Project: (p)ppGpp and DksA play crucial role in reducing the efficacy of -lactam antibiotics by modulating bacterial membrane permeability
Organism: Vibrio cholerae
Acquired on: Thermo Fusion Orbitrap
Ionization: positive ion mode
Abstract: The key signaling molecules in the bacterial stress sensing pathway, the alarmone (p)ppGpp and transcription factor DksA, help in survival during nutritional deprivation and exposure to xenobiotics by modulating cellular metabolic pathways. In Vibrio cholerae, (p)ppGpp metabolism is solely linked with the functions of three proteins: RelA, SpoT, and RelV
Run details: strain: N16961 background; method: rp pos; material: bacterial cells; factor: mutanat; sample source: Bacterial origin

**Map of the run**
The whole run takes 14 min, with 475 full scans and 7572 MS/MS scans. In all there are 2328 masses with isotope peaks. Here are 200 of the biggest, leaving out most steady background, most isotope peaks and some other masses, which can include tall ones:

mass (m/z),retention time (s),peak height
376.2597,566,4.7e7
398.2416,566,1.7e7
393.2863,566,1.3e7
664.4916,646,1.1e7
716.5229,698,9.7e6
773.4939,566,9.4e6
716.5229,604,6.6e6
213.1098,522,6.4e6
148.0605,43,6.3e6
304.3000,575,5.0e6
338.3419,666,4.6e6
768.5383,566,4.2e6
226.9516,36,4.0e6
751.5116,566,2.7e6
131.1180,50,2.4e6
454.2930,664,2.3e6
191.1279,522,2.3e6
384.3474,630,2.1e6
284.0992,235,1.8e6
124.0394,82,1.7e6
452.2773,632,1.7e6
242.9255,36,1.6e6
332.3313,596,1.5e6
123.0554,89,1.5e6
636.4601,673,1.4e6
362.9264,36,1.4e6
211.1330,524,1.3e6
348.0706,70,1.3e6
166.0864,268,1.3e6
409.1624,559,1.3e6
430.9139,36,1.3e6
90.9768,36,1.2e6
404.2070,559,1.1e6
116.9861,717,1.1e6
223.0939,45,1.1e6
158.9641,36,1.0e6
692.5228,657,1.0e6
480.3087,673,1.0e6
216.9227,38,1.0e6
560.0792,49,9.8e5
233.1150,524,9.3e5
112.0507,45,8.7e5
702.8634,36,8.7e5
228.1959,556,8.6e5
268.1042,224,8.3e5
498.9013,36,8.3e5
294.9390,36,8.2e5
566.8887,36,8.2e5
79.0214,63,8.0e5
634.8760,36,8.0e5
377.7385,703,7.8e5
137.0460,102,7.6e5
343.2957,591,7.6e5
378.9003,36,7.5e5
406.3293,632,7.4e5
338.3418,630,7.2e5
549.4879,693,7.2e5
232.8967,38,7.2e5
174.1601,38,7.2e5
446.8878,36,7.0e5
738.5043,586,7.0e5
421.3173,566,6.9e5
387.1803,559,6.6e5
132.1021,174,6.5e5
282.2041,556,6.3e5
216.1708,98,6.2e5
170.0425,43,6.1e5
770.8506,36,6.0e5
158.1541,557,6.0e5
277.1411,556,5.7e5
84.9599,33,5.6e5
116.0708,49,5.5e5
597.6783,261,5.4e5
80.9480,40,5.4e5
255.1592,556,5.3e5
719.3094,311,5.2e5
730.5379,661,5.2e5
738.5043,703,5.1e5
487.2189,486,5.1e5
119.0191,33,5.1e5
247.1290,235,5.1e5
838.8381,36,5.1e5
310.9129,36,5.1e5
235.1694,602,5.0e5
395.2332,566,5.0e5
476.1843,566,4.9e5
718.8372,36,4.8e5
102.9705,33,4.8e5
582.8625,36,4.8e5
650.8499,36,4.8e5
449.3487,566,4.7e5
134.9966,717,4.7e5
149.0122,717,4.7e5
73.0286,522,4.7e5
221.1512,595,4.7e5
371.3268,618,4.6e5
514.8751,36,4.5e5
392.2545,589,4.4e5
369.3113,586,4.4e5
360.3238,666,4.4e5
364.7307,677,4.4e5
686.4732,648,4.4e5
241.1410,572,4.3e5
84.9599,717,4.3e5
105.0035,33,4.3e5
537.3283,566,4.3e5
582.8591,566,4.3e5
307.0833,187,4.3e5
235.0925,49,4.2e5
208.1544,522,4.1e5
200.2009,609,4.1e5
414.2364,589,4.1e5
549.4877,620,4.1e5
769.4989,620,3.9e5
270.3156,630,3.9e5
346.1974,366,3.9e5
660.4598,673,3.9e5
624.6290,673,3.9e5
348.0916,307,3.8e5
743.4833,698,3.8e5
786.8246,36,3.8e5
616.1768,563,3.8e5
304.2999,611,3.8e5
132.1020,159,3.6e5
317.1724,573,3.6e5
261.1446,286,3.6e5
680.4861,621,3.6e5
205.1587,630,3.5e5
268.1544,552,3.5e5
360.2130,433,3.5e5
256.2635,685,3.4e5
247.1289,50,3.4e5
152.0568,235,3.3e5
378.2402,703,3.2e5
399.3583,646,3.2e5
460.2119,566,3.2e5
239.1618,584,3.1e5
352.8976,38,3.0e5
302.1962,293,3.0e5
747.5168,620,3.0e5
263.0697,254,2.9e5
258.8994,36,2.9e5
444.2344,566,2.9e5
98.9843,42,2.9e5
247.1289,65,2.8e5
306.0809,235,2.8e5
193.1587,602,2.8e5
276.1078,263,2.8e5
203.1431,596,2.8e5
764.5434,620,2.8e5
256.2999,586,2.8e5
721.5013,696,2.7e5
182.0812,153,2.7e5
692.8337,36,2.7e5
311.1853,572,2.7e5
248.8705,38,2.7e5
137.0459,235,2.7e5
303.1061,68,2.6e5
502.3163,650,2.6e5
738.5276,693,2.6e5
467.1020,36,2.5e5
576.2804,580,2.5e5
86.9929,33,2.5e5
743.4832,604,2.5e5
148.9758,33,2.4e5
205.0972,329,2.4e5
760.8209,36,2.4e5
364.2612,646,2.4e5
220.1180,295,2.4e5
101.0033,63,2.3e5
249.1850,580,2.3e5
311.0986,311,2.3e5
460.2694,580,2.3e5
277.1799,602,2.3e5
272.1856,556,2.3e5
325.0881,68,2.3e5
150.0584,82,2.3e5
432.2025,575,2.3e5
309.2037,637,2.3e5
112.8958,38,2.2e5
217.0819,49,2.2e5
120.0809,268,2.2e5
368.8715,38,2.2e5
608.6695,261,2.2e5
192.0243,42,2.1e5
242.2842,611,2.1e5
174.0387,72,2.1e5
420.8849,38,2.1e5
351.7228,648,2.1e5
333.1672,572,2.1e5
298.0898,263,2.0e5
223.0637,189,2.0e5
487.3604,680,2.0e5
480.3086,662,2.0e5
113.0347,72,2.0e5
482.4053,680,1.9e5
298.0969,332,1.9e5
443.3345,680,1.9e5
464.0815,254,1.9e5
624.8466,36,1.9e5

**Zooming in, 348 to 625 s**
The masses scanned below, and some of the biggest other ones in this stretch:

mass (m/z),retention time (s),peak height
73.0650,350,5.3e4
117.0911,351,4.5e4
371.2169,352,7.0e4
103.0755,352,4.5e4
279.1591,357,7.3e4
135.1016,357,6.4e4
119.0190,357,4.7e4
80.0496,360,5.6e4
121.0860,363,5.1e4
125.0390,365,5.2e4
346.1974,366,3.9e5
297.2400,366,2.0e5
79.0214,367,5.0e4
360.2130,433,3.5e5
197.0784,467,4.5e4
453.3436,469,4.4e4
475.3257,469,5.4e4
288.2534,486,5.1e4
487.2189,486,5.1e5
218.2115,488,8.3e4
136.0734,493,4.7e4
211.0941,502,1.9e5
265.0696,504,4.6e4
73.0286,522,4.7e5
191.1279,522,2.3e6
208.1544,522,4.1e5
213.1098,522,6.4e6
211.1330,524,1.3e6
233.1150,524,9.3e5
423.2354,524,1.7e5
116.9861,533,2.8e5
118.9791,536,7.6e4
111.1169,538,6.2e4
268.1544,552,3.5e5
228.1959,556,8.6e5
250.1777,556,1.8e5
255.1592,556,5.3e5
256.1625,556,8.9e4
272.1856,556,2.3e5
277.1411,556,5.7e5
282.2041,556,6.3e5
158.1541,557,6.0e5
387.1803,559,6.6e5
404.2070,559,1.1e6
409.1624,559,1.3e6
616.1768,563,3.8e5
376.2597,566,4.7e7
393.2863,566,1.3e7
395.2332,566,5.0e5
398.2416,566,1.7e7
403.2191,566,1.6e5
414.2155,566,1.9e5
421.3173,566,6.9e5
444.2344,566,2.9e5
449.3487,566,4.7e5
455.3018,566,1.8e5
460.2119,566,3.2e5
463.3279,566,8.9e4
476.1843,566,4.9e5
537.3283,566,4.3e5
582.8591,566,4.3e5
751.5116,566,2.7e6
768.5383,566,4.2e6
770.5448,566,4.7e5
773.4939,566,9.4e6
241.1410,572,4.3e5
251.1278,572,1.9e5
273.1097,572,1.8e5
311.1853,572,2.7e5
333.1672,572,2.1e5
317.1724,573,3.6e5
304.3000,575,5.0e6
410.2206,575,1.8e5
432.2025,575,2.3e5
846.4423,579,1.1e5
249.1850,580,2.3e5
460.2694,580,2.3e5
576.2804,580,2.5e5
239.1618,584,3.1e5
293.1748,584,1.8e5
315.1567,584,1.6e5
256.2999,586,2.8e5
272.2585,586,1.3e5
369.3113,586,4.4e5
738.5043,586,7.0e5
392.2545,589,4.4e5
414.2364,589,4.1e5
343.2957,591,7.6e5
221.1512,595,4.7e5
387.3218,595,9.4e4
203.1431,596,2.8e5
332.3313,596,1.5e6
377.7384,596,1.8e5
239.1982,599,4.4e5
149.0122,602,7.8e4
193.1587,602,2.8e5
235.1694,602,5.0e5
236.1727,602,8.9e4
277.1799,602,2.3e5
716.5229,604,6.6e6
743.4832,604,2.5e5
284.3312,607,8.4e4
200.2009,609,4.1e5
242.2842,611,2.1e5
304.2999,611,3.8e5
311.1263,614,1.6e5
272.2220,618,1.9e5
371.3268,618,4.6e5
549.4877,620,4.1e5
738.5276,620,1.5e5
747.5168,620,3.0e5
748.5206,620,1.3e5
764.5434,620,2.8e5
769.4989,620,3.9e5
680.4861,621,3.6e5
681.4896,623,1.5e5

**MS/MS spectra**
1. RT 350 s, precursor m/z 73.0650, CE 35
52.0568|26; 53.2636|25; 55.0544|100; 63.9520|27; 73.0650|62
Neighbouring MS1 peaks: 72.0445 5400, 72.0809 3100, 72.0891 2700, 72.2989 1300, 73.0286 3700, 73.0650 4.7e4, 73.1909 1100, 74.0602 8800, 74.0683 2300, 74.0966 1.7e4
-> Composition C4H9O+; not identified further.
Candidates for C4H8O [M+H]+, with the chance of each: 37% 2-methylpropanal, CC(C)C=O; 14% Butanone, CCC(C)=O; 11% Butanal, CCCC=O; 3% Cyclopropylmethanol, OCC1CC1; 35% not listed
Peak assignments: 55.0544 C4H7+ loss of H2O; 73.0650 C4H9O+ precursor

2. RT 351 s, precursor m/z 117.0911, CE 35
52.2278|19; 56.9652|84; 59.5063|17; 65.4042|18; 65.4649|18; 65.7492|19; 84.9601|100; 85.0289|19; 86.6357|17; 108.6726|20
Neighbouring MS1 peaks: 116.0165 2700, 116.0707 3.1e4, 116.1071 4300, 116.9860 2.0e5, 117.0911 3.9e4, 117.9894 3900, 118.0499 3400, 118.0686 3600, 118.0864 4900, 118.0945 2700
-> Ion formula probably C6H13O2+. This scan alone may not settle the call. Some main peaks are unassigned, so the spectrum may be mixed. The spectrum may be mixed.

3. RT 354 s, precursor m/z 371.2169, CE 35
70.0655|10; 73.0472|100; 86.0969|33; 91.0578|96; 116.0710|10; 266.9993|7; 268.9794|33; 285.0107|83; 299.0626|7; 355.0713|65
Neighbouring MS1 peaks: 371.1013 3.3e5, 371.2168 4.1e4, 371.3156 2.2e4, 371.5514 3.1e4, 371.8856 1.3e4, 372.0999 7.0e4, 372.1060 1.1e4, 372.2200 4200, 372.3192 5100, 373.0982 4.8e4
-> Reads as multiply charged ion. This ion alone may not settle the call. The spectrum may be mixed.

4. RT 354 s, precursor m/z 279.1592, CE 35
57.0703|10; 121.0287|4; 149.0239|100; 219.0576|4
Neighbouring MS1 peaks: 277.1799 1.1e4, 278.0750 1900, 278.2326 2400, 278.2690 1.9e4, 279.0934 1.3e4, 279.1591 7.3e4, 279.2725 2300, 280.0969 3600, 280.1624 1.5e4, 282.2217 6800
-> Likely Dibutyl phthalate, CCCCOC(=O)c1ccccc1C(=O)OCCCC or a close isomer (C16H22O4, [M+H]+). Class: Benzene and substituted derivatives.
Peak assignments: 57.0703 C4H9+; 149.0239 C8H5O3+

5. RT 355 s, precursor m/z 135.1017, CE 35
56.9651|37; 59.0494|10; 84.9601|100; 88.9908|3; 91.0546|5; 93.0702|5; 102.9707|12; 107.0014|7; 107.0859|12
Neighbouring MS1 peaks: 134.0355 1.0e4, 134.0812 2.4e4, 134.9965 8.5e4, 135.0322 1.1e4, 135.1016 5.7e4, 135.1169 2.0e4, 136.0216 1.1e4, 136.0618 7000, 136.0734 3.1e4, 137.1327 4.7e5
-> Ion formula probably C6H15O3+. Some main peaks are unassigned, so the spectrum may be mixed. The spectrum may be mixed.

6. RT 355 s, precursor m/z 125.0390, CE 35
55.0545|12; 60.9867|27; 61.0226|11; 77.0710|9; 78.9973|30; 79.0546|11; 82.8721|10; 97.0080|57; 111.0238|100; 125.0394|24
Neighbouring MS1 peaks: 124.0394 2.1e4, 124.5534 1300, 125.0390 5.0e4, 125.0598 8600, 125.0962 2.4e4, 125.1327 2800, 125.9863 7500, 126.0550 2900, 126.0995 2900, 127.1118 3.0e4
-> Probably not a sample metabolite as such: aluminium adduct ion, AlC2H10O4+.

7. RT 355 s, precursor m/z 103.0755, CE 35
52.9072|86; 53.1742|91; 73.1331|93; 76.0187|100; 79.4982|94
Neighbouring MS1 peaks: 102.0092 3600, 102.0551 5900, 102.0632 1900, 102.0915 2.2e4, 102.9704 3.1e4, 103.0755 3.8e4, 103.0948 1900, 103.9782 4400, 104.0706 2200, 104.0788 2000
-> Ion formula probably C5H11O2+. This scan alone may not settle the call. Some main peaks are unassigned, so the spectrum may be mixed.

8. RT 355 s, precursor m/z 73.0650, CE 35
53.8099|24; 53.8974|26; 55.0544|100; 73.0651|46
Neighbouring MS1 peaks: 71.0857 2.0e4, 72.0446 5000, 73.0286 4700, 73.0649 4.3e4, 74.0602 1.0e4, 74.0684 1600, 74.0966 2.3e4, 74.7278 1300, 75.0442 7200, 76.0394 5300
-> Composition C4H9O+; not identified further.
Candidates for C4H8O [M+H]+, with the chance of each: 14% 2-methylpropanal, CC(C)C=O; 8% Butanone, CCC(C)=O; 78% not listed
Peak assignments: 55.0544 C4H7+ loss of H2O; 73.0651 C4H9O+ precursor

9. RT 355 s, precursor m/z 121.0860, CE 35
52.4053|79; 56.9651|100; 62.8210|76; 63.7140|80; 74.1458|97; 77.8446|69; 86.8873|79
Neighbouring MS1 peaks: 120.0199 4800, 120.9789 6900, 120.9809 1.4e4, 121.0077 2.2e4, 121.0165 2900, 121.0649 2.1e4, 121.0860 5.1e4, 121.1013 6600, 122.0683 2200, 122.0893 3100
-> Ion formula probably C5H13O3+. This scan alone may not settle the call. Some main peaks are unassigned, so the spectrum may be mixed. The spectrum may be mixed.

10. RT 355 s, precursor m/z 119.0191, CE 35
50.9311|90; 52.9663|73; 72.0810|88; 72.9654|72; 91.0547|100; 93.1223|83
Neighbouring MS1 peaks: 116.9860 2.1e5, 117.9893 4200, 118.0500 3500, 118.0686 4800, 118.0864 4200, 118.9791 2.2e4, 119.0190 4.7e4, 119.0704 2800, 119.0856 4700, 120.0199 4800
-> Probably not a sample metabolite as such: magnesium adduct ion, MgC2H7O4+. This scan alone may not settle the call.

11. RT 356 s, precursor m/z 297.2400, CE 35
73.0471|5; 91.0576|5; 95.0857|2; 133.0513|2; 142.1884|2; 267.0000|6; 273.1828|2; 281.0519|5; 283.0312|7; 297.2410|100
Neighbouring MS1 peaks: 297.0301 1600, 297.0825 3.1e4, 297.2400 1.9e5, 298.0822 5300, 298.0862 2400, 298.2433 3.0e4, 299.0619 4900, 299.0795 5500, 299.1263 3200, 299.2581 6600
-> Composition C16H34NaO3+; not identified further. This ion alone may not settle the call.

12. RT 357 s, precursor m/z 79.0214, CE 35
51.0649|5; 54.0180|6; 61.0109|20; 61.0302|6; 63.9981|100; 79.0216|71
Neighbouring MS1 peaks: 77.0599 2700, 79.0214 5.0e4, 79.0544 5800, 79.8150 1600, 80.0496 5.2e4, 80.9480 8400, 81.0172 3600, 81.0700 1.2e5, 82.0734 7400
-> Likely Dimethyl sulfoxide, C[S+](C)[O-] or a close isomer (C2H6OS, [M+H]+).
Candidates for C2H6OS [M+H]+, with the chance of each: 38% Dimethyl sulfoxide, C[S+](C)[O-]; 11% 2-Mercaptoethanol, OCCS; 4% 1-sulfanylethanol, CC(O)S; 47% not listed
Peak assignments: 61.0109 C2H5S+ loss of H2O; 79.0216 C2H7OS+ precursor

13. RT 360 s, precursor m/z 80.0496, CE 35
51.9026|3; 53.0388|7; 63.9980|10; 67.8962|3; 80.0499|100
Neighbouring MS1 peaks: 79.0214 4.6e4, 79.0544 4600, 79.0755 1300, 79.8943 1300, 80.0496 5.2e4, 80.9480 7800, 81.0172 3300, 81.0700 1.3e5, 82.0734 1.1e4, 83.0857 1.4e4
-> Ion formula probably C5H6N+.

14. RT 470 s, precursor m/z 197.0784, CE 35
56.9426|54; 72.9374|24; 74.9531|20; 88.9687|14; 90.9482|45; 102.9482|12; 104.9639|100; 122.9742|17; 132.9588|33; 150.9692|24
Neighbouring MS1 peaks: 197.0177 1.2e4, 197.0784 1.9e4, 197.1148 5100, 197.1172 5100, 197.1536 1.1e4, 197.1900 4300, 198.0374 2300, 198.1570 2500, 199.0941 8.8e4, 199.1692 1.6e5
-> Reads as inorganic or metal-containing ion. The spectrum may be mixed.

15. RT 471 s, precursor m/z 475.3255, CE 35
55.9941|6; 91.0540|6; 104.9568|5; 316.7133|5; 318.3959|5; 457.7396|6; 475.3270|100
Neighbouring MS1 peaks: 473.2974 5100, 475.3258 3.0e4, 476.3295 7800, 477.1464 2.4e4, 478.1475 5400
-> Ion formula probably C24H44N4NaO4+. This ion alone may not settle the call.

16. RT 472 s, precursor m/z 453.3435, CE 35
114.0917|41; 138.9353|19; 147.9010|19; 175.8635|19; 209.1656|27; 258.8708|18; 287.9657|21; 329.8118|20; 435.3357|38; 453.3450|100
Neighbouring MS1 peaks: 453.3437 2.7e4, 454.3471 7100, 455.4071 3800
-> Ion formula probably C24H45N4O4+. This scan alone may not settle the call.

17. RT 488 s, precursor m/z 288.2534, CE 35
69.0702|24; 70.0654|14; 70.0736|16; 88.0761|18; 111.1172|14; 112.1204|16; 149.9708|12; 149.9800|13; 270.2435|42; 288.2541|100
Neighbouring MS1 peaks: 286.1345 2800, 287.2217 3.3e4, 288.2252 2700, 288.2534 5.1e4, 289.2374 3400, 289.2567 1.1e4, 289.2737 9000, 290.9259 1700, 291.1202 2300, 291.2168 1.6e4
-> Composition C16H34NO3+; not identified further.

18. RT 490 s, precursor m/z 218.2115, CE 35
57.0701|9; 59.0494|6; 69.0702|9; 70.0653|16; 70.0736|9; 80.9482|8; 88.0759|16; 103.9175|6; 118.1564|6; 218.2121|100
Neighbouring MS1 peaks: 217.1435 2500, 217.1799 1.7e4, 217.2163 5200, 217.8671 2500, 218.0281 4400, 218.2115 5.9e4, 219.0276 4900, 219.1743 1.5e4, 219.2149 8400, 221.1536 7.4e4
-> Ion formula probably C12H28NO2+.
Candidates, with the chance of each: 19% 2-[2-hydroxyethyl(octyl)amino]ethanol, CCCCCCCCN(CCO)CCO as [M+H]+; 8% Dodecanoic acid, CCCCCCCCCCCC(=O)O as [M+NH4]+; 73% not listed
Peak assignments: 57.0701 C4H9+; 59.0494 C3H7O+; 69.0702 C5H9+; 70.0653 C4H8N+; 88.0759 C4H10NO+; 218.2121 C12H28NO2+ precursor

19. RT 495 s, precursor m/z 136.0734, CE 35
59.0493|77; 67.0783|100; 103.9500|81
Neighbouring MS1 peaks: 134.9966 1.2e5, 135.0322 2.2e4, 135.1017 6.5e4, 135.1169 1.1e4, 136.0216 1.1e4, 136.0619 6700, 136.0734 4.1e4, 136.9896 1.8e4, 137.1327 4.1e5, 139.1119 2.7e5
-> Composition C6H11NNaO+; not identified further. This ion alone may not settle the call.

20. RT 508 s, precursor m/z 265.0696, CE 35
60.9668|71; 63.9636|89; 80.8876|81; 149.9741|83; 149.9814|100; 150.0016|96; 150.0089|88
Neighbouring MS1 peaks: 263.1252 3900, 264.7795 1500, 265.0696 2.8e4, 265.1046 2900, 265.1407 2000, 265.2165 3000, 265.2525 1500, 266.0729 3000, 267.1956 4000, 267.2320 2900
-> Composition C12H10N4NaO2+; not identified further. This ion alone may not settle the call. Some main peaks are unassigned, so the spectrum may be mixed.

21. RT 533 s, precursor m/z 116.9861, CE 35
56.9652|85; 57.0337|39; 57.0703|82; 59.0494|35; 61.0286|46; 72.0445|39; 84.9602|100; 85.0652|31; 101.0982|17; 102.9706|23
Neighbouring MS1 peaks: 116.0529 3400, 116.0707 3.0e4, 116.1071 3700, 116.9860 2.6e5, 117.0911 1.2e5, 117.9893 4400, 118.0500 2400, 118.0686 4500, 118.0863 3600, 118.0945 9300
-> Reads as inorganic or metal-containing ion. This scan alone may not settle the call.

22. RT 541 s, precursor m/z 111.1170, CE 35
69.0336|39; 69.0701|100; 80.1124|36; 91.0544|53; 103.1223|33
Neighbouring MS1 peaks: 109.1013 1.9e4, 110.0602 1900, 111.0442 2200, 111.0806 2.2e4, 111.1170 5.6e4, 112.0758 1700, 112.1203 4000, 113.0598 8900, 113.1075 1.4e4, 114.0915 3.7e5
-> Composition C8H15+; not identified further.

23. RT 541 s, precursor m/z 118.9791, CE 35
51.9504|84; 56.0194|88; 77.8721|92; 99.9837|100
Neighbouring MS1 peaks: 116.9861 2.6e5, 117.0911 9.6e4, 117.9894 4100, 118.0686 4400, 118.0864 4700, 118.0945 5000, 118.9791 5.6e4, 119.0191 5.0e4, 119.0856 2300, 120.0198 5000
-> Reads as inorganic or metal-containing ion.

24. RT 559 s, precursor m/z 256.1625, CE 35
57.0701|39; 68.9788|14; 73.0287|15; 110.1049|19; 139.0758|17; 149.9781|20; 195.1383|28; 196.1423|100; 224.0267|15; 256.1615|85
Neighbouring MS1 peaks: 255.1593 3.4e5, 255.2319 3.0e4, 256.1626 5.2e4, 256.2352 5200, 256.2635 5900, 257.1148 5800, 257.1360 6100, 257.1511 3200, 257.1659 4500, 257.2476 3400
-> Composition C14H23O4+; not identified further. What was isolated is the M+1 isotope of that ion.

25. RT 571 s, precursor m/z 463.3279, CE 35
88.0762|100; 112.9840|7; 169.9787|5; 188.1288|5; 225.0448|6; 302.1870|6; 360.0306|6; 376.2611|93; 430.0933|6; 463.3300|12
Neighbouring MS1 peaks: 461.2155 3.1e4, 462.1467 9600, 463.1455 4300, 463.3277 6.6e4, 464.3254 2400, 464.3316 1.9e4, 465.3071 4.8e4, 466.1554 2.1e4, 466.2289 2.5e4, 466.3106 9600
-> Ion formula probably C25H43N4O4+.
Candidates for C25H42N4O4 [M+H]+, with the chance of each: 22% CC(C)(C)C1CCC2(CC1)NC(=O)N(CC(=O)NCC1(N3CCOCC3)CCCCC1)C2=O; 78% not listed
Peak assignments: 88.0762 C4H10NO+; 188.1288 C9H18NO3+; 302.1870 C17H24N3O2+; 376.2611 C21H34N3O3+ loss of C4H9NO; 463.3300 C25H43N4O4+ precursor

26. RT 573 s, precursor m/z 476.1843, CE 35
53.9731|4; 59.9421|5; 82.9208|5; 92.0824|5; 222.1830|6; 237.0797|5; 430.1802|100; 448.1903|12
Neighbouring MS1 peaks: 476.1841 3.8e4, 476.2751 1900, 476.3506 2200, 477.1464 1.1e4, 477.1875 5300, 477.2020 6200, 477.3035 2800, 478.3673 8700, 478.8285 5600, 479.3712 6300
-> Losses from the precursor: CO to 448.1903, CH2O2 to 430.1802.

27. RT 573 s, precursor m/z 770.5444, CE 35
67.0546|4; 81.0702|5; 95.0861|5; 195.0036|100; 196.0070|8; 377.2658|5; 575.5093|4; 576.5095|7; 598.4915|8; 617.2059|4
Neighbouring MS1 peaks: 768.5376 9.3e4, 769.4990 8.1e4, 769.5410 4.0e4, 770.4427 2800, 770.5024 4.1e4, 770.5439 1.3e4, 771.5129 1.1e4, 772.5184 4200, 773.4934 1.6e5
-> Fragments with one fitting formula: 95.0861 C7H11+, 81.0702 C6H9+. The spectrum may be mixed.

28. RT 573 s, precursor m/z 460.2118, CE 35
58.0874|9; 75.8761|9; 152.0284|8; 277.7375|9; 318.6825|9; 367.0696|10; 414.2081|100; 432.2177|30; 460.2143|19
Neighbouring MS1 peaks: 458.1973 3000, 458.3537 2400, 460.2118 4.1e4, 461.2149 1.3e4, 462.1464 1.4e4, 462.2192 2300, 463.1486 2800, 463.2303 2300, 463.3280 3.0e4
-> Ion formula probably C28H30NO5+.
Peak assignments: 414.2081 C27H28NO3+ loss of CH2O2; 432.2177 C27H30NO4+ loss of CO; 460.2143 C28H30NO5+ precursor

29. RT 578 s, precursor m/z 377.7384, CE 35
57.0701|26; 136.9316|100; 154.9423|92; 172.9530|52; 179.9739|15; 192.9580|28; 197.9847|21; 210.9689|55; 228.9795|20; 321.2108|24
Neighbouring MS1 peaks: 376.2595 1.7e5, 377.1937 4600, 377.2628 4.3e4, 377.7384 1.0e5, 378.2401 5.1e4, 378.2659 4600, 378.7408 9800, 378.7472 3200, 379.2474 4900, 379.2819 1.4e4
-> Reads as inorganic or metal-containing ion. The spectrum may be mixed.

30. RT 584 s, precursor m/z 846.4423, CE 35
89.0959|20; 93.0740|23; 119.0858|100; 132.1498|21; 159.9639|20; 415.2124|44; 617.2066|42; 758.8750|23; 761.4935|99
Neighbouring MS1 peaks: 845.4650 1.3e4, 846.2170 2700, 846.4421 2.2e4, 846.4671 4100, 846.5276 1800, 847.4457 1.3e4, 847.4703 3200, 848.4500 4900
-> Ion formula probably C48H64NO12+. This ion alone may not settle the call.
Peak assignments: 89.0959 C5H13O+; 119.0858 C9H11+; 159.9639 C4O7+•; 415.2124 C24H31O6+; 617.2066 C34H33O11+

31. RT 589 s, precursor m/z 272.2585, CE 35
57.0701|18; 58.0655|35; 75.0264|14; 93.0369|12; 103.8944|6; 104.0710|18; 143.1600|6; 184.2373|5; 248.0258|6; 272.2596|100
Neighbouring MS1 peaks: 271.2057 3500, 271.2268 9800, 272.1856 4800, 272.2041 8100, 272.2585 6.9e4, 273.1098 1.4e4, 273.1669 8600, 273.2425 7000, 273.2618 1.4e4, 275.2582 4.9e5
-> Likely 2-(Dodecyldimethylammonio)acetate, CCCCCCCCCCCC[N+](C)(C)CC(=O)[O-] or a close isomer (C16H33NO2, [M+H]+).
Peak assignments: 57.0701 C4H9+; 58.0655 C3H8N+; 104.0710 C4H10NO2+; 272.2596 C16H34NO2+ precursor

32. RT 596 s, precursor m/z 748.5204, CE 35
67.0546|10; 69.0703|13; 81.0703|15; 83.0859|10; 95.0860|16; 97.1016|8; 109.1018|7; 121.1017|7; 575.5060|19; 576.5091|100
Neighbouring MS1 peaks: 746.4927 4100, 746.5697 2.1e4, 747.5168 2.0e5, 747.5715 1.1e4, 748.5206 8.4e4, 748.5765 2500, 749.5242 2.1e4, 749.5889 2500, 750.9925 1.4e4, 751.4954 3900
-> Composition C40H76O10P+; not identified further. What was isolated is the M+1 isotope of that ion.

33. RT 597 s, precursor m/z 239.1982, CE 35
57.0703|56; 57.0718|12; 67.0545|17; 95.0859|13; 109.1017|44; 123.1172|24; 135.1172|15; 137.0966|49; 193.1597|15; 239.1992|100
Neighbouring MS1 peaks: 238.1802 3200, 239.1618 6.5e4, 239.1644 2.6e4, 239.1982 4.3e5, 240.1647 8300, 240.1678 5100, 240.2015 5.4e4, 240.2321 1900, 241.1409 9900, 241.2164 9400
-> Ion formula probably C13H28NaO2+. May be an in-source fragment.
Peak assignments: 57.0703 C4H9+; 67.0545 C5H7+; 95.0859 C7H11+; 109.1017 C8H13+; 123.1172 C9H15+; 239.1992 C13H28NaO2+ precursor

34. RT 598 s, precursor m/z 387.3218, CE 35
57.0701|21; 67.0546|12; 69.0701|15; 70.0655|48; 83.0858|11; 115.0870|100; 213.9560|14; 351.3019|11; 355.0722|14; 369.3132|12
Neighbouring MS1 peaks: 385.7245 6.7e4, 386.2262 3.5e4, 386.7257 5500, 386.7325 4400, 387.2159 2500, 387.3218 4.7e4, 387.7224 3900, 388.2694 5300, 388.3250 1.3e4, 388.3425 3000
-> Ion formula probably C21H43N2O4+.
Peak assignments: 57.0701 C4H9+; 67.0546 C5H7+; 69.0701 C5H9+; 70.0655 C4H8N+; 83.0858 C6H11+; 115.0870 C5H11N2O+; 351.3019 C21H39N2O2+ loss of 2 H2O; 369.3132 C21H41N2O3+ loss of H2O

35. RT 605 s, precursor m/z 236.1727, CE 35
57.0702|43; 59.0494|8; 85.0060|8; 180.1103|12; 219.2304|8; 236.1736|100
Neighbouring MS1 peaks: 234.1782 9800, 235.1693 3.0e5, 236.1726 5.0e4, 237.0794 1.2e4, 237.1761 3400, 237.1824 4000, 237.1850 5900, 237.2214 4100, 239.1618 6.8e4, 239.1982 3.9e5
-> Likely 3,5-Ditert-butyl-4-hydroxybenzaldehyde, CC(C)(C)c1cc(C=O)cc(C(C)(C)C)c1O (C15H22O2, [M+H]+). What was isolated is the M+1 isotope of that ion.

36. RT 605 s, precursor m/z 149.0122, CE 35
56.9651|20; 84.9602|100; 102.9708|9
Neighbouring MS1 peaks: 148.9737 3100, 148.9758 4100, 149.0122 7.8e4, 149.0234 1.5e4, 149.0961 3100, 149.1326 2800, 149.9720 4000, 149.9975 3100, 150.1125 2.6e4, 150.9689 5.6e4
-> Probably not a sample metabolite as such: calcium adduct ion, CaC3H9O4+.

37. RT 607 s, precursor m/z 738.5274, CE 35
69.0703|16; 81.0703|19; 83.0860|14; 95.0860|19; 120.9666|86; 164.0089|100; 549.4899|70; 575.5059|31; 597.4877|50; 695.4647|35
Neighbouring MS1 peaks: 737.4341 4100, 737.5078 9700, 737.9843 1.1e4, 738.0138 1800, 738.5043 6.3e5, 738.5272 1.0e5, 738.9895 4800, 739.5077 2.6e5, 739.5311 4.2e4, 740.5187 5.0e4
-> Composition C38H77NO10P+; not identified further. Class: Glycerophospholipids. The spectrum may be mixed.
Peak assignments: 69.0703 C5H9+; 81.0703 C6H9+; 83.0860 C6H11+; 95.0860 C7H11+; 549.4899 C35H65O4+; 575.5059 C37H67O4+; 597.4877 C32H70O7P+

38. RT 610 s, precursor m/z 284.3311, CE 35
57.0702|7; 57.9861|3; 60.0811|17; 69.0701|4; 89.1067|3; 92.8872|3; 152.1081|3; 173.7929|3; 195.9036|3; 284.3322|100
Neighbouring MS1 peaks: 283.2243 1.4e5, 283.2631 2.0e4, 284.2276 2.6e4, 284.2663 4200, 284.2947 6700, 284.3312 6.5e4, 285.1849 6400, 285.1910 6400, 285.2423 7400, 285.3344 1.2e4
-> [M]+ of C19H42N; a weak lead is cetrimonium, CCCCCCCCCCCCCCCC[N+](C)(C)C or something close to it. Class: Organonitrogen compounds.
Peak assignments: 57.0702 C4H9+; 60.0811 C3H10N+; 69.0701 C5H9+; 284.3322 C19H42N+ precursor

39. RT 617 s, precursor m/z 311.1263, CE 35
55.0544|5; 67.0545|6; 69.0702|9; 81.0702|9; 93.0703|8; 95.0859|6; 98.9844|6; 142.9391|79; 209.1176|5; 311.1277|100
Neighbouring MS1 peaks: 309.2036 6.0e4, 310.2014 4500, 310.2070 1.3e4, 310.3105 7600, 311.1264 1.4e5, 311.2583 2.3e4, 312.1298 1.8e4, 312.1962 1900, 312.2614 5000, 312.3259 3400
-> Candidate ion formulas, none certain: C13H28O2PS2+, score 0.25. Fragments with one fitting formula: 95.0859 C7H11+, 93.0703 C7H9+, 81.0702 C6H9+, 69.0702 C5H9+, 67.0545 C5H7+, 55.0544 C4H7+.

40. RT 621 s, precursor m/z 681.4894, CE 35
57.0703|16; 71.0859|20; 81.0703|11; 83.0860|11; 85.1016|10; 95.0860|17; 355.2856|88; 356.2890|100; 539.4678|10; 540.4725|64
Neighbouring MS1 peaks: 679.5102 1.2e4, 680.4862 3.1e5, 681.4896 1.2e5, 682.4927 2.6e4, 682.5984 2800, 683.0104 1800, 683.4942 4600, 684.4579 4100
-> Ion formula probably C35H71NO9P+. What was isolated is the M+1 isotope of that ion.

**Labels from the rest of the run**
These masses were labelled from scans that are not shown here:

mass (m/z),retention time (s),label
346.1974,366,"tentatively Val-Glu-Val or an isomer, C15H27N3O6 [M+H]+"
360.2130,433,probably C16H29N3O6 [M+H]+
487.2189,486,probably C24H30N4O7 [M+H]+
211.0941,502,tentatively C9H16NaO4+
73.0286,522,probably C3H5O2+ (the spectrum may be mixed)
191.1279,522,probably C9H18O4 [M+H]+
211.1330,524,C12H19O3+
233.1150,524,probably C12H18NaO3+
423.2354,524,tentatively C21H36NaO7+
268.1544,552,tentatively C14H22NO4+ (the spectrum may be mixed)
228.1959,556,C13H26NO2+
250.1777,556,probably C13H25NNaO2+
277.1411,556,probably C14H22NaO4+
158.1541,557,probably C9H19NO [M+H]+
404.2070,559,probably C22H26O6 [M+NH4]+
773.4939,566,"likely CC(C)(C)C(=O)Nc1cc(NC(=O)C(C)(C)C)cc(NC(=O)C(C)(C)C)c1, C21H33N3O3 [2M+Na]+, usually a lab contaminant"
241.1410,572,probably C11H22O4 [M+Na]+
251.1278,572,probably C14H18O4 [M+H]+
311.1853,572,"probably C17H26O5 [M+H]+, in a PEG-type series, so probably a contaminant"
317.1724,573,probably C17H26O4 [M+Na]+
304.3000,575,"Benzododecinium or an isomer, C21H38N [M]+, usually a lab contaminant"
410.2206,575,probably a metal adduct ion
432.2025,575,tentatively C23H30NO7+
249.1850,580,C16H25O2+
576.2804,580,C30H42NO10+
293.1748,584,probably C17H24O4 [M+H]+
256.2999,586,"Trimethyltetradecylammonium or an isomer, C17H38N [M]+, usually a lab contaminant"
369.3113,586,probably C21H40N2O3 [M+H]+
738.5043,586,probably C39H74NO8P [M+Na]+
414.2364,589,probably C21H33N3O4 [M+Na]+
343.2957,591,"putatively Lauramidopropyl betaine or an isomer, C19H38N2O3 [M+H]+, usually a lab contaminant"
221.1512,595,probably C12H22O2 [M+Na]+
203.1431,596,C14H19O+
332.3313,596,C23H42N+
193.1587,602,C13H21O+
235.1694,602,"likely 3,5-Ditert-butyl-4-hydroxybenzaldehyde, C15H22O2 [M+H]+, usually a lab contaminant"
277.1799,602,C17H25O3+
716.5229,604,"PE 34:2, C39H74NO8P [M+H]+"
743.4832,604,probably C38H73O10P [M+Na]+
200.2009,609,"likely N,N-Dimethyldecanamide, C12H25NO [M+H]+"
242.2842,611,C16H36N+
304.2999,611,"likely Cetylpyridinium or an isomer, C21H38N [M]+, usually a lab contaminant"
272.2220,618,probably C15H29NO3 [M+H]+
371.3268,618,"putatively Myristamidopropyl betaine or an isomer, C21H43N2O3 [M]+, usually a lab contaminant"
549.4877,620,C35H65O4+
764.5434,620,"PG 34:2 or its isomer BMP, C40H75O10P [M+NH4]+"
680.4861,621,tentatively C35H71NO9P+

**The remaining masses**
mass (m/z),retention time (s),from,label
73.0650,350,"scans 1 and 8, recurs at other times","C4H9O+ (perhaps background, or a peak's tail)"
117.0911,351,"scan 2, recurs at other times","tentatively C6H13O2+ (the spectrum may be mixed) (perhaps background, or a peak's tail)"
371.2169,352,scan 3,probably a multiply charged ion
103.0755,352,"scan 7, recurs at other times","tentatively C5H11O2+ (the spectrum may be mixed) (perhaps background, or a peak's tail)"
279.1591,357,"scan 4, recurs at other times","likely Dibutyl phthalate or an isomer, C16H22O4 [M+H]+, usually a lab contaminant (perhaps background, or a peak's tail)"
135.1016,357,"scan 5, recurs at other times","tentatively C6H15O3+ (the spectrum may be mixed) (perhaps background, or a peak's tail)"
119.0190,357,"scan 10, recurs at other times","probably a magnesium adduct ion (perhaps background, or a peak's tail)"
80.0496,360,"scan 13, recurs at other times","tentatively C5H6N+ (perhaps background, or a peak's tail)"
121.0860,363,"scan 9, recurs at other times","tentatively C5H13O3+ (the spectrum may be mixed) (perhaps background, or a peak's tail)"
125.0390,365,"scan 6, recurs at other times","probably an aluminium adduct ion (perhaps background, or a peak's tail)"
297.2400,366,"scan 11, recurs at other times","probably C16H34NaO3+ (perhaps background, or a peak's tail)"
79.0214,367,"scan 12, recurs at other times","likely Dimethyl sulfoxide or an isomer, C2H6OS [M+H]+, usually a lab contaminant (perhaps background, or a peak's tail)"
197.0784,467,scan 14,probably an inorganic or metal-containing ion
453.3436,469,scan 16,tentatively C24H45N4O4+
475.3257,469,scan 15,tentatively C24H44N4NaO4+
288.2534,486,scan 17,probably C16H34NO3+
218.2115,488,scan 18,tentatively C12H28NO2+
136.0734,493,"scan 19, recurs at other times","probably C6H11NNaO+ (perhaps background, or a peak's tail)"
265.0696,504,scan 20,probably C12H10N4NaO2+ (the spectrum may be mixed)
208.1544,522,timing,probably [M+NH4]+ of the molecule that gives 191.1279 (C9H18O4)
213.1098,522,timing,probably [M+Na]+ of the molecule that gives 191.1279 (C9H18O4)
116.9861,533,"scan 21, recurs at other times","probably an inorganic or metal-containing ion (perhaps background, or a peak's tail)"
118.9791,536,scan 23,probably an inorganic or metal-containing ion
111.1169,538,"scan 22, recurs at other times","probably C8H15+ (perhaps background, or a peak's tail)"
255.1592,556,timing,probably [M+H]+ of the molecule that gives 277.1411 (C14H22O4)
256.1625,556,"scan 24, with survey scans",probably an isotope peak of 255.1592
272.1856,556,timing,probably [M+NH4]+ of the molecule that gives 277.1411 (C14H22O4)
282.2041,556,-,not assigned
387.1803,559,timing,probably [M+H]+ of the molecule that gives 404.2070 (C22H26O6)
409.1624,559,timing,probably [M+Na]+ of the molecule that gives 404.2070 (C22H26O6)
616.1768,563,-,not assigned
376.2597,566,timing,"probably [M+H]+ of the molecule that gives 773.4939 (C21H33N3O3), usually a lab contaminant"
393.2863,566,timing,"probably [M+NH4]+ of the molecule that gives 773.4939 (C21H33N3O3), usually a lab contaminant"
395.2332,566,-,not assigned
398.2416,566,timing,"probably [M+Na]+ of the molecule that gives 773.4939 (C21H33N3O3), usually a lab contaminant"
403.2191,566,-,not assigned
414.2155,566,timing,"probably [M+K]+ of the molecule that gives 773.4939 (C21H33N3O3), usually a lab contaminant"
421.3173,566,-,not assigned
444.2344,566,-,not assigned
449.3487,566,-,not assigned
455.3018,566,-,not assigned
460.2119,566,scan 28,tentatively C28H30NO5+
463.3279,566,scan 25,tentatively C25H43N4O4+
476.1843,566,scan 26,not assigned
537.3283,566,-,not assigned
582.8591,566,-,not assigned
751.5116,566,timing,"probably [2M+H]+ of the molecule that gives 773.4939 (C21H33N3O3), usually a lab contaminant"
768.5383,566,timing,"probably [2M+NH4]+ of the molecule that gives 773.4939 (C21H33N3O3), usually a lab contaminant"
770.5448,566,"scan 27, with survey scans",probably an isotope peak of 768.5383
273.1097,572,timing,probably [M+Na]+ of the molecule that gives 251.1278 (C14H18O4)
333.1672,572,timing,"probably [M+Na]+ of the molecule that gives 311.1853 (C17H26O5), in a PEG-type series, so probably a contaminant"
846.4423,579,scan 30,tentatively C48H64NO12+
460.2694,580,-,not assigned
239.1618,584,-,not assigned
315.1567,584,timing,probably [M+Na]+ of the molecule that gives 293.1748 (C17H24O4)
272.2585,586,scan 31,"likely 2-(Dodecyldimethylammonio)acetate or an isomer, C16H33NO2 [M+H]+, usually a lab contaminant"
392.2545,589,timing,probably [M+H]+ of the molecule that gives 414.2364 (C21H33N3O4)
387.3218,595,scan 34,tentatively C21H43N2O4+
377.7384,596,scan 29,probably an inorganic or metal-containing ion
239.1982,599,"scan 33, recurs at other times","tentatively C13H28NaO2+ (perhaps background, or a peak's tail)"
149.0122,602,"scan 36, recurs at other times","probably a calcium adduct ion (perhaps background, or a peak's tail)"
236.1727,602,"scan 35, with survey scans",probably an isotope peak of 235.1694
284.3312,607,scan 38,"tentatively cetrimonium or an isomer, C19H42N [M]+, usually a lab contaminant"
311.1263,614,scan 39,not assigned
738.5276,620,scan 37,C38H77NO10P+ (the spectrum may be mixed)
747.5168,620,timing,probably [M+H]+ of the molecule that gives 764.5434 (PG 34:2 or its isomer BMP)
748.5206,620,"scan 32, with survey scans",probably an isotope peak of 747.5168
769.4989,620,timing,probably [M+Na]+ of the molecule that gives 764.5434 (PG 34:2 or its isomer BMP)
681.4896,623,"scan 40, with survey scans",probably an isotope peak of 680.4861

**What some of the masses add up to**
- At 522 s, 3 masses probably come from one molecule, C9H18O4: 191.1279 [M+H]+, 213.1098 [M+Na]+ and 208.1544 [M+NH4]+.
- At 556 s, 3 masses probably come from one molecule, C14H22O4: 277.1411 [M+Na]+, 255.1592 [M+H]+ and 272.1856 [M+NH4]+.
- At 559 s, 3 masses probably come from one molecule, C22H26O6: 404.2070 [M+NH4]+, 387.1803 [M+H]+ and 409.1624 [M+Na]+.
- At 566 s, 7 masses probably come from one molecule, likely CC(C)(C)C(=O)Nc1cc(NC(=O)C(C)(C)C)cc(NC(=O)C(C)(C)C)c1 (C21H33N3O3), usually a lab contaminant: 773.4939 [2M+Na]+, 376.2597 [M+H]+, 398.2416 [M+Na]+, 393.2863 [M+NH4]+, 414.2155 [M+K]+, 751.5116 [2M+H]+ and 768.5383 [2M+NH4]+.
- At 572 s, 2 masses probably come from one molecule, C17H26O5, in a PEG-type series, so probably a contaminant: 311.1853 [M+H]+ and 333.1672 [M+Na]+.
- At 572 s, 2 masses probably come from one molecule, C14H18O4: 251.1278 [M+H]+ and 273.1097 [M+Na]+.
- At 584 s, 2 masses probably come from one molecule, C17H24O4: 293.1748 [M+H]+ and 315.1567 [M+Na]+.
- At 589 s, 2 masses probably come from one molecule, C21H33N3O4: 414.2364 [M+Na]+ and 392.2545 [M+H]+.
- At 620 s, 3 masses probably come from one molecule, PG 34:2 or its isomer BMP (C40H75O10P): 764.5434 [M+NH4]+, 747.5168 [M+H]+ and 769.4989 [M+Na]+.